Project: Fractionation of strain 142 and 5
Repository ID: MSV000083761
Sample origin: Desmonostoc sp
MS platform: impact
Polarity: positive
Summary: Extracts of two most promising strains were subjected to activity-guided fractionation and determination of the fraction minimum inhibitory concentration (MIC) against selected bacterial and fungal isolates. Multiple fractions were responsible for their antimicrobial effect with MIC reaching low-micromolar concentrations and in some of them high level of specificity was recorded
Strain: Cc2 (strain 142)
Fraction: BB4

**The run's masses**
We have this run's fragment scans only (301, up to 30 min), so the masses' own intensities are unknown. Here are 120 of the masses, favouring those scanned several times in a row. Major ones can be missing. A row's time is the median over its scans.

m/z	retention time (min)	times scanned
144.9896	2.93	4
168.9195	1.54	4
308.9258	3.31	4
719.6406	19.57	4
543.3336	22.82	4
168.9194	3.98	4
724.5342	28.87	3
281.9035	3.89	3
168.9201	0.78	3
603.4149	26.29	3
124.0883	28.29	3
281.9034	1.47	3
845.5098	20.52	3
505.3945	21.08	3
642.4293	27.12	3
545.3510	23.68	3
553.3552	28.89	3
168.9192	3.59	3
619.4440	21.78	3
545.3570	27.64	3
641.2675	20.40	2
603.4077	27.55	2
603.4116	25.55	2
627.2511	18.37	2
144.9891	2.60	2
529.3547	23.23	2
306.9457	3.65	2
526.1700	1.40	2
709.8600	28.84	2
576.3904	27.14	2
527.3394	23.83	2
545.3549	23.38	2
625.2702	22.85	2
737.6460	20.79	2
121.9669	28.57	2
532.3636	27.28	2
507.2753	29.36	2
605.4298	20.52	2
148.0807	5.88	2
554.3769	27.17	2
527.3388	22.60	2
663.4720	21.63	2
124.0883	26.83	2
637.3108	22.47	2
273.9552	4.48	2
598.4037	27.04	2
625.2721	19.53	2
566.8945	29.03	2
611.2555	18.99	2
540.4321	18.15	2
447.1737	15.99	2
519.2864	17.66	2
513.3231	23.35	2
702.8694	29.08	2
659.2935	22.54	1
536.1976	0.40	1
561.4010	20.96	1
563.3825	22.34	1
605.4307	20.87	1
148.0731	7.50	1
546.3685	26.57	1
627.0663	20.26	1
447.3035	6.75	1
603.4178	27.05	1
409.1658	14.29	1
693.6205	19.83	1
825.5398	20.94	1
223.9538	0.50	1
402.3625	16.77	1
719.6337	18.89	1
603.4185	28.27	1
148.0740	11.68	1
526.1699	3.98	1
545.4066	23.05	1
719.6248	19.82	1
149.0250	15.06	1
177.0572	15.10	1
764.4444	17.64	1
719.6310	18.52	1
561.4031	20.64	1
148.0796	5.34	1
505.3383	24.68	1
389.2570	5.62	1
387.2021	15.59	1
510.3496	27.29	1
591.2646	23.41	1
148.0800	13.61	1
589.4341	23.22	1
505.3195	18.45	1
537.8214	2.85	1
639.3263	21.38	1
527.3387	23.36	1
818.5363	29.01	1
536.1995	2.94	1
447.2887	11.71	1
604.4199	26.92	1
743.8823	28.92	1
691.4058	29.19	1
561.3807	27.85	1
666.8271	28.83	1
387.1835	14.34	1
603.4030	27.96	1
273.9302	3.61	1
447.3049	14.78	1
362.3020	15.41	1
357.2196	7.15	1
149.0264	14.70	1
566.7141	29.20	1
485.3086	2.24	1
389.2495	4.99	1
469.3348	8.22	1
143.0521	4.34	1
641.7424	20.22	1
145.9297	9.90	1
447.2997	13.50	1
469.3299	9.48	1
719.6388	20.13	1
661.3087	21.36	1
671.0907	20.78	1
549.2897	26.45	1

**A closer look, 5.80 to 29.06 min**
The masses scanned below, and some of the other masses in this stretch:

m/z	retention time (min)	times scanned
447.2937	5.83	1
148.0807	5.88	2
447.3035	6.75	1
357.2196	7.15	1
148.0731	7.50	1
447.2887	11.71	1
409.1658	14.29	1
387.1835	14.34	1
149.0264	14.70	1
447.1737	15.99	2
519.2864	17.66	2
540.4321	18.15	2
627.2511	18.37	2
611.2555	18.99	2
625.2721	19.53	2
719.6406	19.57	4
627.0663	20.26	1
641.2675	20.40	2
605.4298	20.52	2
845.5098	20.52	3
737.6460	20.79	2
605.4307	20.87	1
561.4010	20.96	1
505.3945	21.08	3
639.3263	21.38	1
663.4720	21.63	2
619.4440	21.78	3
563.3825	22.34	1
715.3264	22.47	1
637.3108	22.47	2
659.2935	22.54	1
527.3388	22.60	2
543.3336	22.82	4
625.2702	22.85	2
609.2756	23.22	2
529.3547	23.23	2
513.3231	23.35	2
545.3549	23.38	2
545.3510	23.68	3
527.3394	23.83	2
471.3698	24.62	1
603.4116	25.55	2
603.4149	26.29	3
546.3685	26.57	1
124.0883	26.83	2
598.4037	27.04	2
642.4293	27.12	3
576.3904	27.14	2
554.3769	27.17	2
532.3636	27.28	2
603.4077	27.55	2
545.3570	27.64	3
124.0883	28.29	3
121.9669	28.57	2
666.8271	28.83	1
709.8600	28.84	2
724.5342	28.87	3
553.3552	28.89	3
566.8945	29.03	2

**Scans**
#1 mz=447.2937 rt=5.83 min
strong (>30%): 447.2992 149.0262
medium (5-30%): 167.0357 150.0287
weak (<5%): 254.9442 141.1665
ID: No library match. Ranked ion formulas (unconfirmed): C21H44NaO8+, score 0.15. Fragments with one fitting formula: 141.1665 C10H21+.

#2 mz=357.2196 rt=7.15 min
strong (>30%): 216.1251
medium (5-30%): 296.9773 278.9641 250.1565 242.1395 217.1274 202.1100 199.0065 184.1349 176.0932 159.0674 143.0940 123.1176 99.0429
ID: Likely magnesium adduct ion: MgC17H34N2O2Cl+.

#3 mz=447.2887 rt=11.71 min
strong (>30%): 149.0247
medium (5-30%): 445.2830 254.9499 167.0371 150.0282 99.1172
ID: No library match. Ranked ion formulas (unconfirmed): C25H39N2O5+, score 0.14. Fragments with one fitting formula: 99.1172 C7H15+.

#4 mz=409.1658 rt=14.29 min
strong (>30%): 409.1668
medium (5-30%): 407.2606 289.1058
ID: The ion is C22H26NaO6+. This ion alone may not settle the call.

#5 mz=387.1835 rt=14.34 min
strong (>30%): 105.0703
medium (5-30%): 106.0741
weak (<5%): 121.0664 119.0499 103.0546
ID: Tentatively Cc1ccc(C2OC3COC(c4ccc(C)cc4)OC3C(C(O)CO)O2)cc1 (C22H26O6, [M+H]+).
Peak assignments: 105.0703 C8H9+
Chance of each structure for C22H26O6 [M+H]+: Cc1ccc(C2OC3COC(c4ccc(C)cc4)OC3C(C(O)CO)O2)cc1, p=51% | Cc1ccc(C2OCC(C3OC(c4ccc(C)cc4)OC3C(O)CO)O2)cc1, p=5% | Cc1ccc(C2OCC(C(O)C(O)C3COC(c4ccc(C)cc4)O3)O2)cc1, p=4% | something else, p=40%

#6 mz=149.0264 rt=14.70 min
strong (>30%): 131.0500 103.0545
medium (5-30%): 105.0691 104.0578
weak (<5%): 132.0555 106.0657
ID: Ion formula probably C8H5O3+. Much of the strong signal is not assigned to this ion.

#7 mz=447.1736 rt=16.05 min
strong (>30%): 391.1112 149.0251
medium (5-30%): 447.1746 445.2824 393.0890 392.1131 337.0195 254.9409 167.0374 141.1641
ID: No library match. No formula scored well. Precursor loses C4H8 to 391.1112. Fragments with one fitting formula: 141.1641 C10H21+.

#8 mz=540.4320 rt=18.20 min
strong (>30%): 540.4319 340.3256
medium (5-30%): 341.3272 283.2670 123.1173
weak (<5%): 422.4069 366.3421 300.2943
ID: C31H58NO6+; most likely C31H57NO6 as [M+H]+. No structure assigned.
Peak assignments: 540.4319 C31H58NO6+ (precursor) | 366.3421 C23H44NO2+ | 340.3256 C21H42NO2+ | 300.2943 C18H38NO2+ | 283.2670 C18H35O2+ | 123.1173 C9H15+
Chance of each structure for C31H57NO6 [M+H]+: CCCCCCCCCCCCCCCC(=O)OCCN1C(C)(C)CC(OC(=O)CCC(=O)O)CC1(C)C (in silico), p=23% | something else, p=77%

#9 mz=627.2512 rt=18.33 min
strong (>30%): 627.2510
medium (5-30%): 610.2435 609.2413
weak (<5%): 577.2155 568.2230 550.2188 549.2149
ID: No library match. Ranked ion formulas (unconfirmed): C34H35N4O8+, score 0.10. Precursor loses H2O to 609.2413.

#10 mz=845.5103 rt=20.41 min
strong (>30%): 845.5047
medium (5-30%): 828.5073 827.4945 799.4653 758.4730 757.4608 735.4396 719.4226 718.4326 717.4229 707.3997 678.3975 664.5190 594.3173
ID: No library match. No formula scored well. Precursor loses H2O to 827.4945, C2H6O to 799.4653.

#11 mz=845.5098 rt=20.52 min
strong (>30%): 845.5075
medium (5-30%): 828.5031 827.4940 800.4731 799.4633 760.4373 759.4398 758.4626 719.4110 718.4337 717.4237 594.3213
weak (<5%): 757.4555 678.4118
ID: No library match. No formula scored well. Precursor loses H2O to 827.4940, C2H6O to 799.4633.

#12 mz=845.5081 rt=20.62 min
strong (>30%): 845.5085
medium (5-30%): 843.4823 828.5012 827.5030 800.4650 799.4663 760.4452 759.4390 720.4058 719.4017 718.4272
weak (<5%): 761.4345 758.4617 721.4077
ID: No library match. No formula scored well. Precursor loses H2O to 827.5030, C2H6O to 799.4663.

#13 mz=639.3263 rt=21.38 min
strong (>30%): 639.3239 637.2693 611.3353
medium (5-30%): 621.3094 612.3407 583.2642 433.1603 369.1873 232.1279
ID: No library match. No formula scored well. Precursor loses CO to 611.3353, C4H8 to 583.2642.

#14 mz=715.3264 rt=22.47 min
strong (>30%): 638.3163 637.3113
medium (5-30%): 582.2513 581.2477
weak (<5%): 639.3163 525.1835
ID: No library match. No formula scored well.

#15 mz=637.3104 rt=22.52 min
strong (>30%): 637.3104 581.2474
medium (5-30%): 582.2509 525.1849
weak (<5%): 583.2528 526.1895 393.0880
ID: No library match. Ranked ion formulas (unconfirmed): C29H49O15+, score 0.45. Precursor loses C4H8 to 581.2474.

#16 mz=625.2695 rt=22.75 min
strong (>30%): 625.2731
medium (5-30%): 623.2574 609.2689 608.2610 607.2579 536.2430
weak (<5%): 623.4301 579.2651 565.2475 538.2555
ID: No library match. Ranked ion formulas (unconfirmed): C34H41O11+, score 0.80. Top candidate: [M+H]+ of C34H40O11. If C34H41O11+: peaks explained: 607.2579 C34H39O10+, 579.2651 C33H39O9+, 565.2475 C32H37O9+. Precursor loses H2O to 607.2579, CH2O2 to 579.2651, C2H4O2 to 565.2475.

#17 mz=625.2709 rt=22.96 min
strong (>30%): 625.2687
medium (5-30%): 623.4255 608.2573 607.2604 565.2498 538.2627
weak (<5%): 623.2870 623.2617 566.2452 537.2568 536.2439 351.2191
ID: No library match. No formula scored well. Precursor loses H2O to 607.2604, C2H4O2 to 565.2498.

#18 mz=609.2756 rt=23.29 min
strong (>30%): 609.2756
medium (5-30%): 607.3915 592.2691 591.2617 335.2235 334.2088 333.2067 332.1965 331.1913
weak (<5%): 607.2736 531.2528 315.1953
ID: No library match. Ranked ion formulas (unconfirmed): C35H37N4O6+, score 0.17. Precursor loses H2O to 591.2617.

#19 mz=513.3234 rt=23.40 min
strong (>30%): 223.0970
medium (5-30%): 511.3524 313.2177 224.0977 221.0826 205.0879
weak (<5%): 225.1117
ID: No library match. Ranked ion formulas (unconfirmed): C24H50O9P+, score 0.24.

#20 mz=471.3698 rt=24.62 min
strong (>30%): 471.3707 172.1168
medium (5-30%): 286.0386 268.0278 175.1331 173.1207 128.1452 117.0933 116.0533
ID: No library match. No formula scored well. Fragments with one fitting formula: 128.1452 C8H18N+, 117.0933 C6H13O2+.

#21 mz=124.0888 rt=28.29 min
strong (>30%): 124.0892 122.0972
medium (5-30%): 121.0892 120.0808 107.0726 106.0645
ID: Ion formula probably C6H10N3+.

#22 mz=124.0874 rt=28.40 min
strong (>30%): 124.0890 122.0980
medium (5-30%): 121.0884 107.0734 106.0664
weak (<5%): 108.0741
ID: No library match. No formula scored well.

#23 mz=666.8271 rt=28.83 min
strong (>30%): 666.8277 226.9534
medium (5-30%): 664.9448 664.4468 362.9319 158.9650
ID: Reads as inorganic or metal-containing ion.

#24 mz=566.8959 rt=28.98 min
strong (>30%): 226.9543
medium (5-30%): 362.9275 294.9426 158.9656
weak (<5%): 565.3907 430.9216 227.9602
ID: Reads as inorganic or metal-containing ion.

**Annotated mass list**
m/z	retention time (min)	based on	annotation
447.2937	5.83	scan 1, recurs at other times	unlabelled (perhaps background, or a peak's tail)
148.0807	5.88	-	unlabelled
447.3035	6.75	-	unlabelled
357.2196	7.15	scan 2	probably a magnesium adduct ion
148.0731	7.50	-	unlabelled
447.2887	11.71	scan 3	unlabelled
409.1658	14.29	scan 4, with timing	probably [M+Na]+ of the molecule that gives 387.1835 (C22H26O6)
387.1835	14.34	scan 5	tentatively Cc1ccc(C2OC3COC(c4ccc(C)cc4)OC3C(C(O)CO)O2)cc1, C22H26O6 [M+H]+
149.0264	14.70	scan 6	tentatively C8H5O3+ (the spectrum may be mixed)
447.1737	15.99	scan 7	unlabelled
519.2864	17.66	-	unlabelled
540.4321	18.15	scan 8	probably C31H57NO6 [M+H]+
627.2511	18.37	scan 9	unlabelled
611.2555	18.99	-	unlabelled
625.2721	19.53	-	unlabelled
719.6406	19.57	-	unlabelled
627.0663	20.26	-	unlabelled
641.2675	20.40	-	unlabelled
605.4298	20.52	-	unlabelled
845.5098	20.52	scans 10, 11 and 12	unlabelled
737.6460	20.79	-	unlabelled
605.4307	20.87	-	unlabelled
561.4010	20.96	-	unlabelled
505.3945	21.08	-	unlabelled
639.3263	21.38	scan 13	unlabelled
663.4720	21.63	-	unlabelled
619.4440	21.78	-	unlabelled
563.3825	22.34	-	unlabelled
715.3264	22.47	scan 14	unlabelled
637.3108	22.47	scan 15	unlabelled
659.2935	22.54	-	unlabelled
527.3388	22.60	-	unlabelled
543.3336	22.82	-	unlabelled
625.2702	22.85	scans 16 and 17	unlabelled
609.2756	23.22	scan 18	unlabelled
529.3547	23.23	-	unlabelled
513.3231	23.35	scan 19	unlabelled
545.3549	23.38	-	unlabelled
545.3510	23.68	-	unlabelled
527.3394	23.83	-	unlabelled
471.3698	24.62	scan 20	unlabelled
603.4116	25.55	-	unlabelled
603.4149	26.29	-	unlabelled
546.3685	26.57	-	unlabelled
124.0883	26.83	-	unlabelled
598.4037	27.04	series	probably a PEG-type polymer or detergent, one of a series with steps of C2H4O
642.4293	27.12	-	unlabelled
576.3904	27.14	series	probably a PEG-type polymer or detergent, one of a series with steps of C2H4O
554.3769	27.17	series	probably a PEG-type polymer or detergent, one of a series with steps of C2H4O
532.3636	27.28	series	probably a PEG-type polymer or detergent, one of a series with steps of C2H4O
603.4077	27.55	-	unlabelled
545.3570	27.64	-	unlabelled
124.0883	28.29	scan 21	tentatively C6H10N3+
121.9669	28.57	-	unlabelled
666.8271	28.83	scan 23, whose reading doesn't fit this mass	unlabelled
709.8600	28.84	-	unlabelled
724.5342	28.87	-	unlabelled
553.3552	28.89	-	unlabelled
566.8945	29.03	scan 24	probably an inorganic or metal-containing ion

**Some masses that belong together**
- At 14.34 min, 2 masses probably come from one molecule, tentatively Cc1ccc(C2OC3COC(c4ccc(C)cc4)OC3C(C(O)CO)O2)cc1 (C22H26O6): 387.1835 [M+H]+ and 409.1658 [M+Na]+.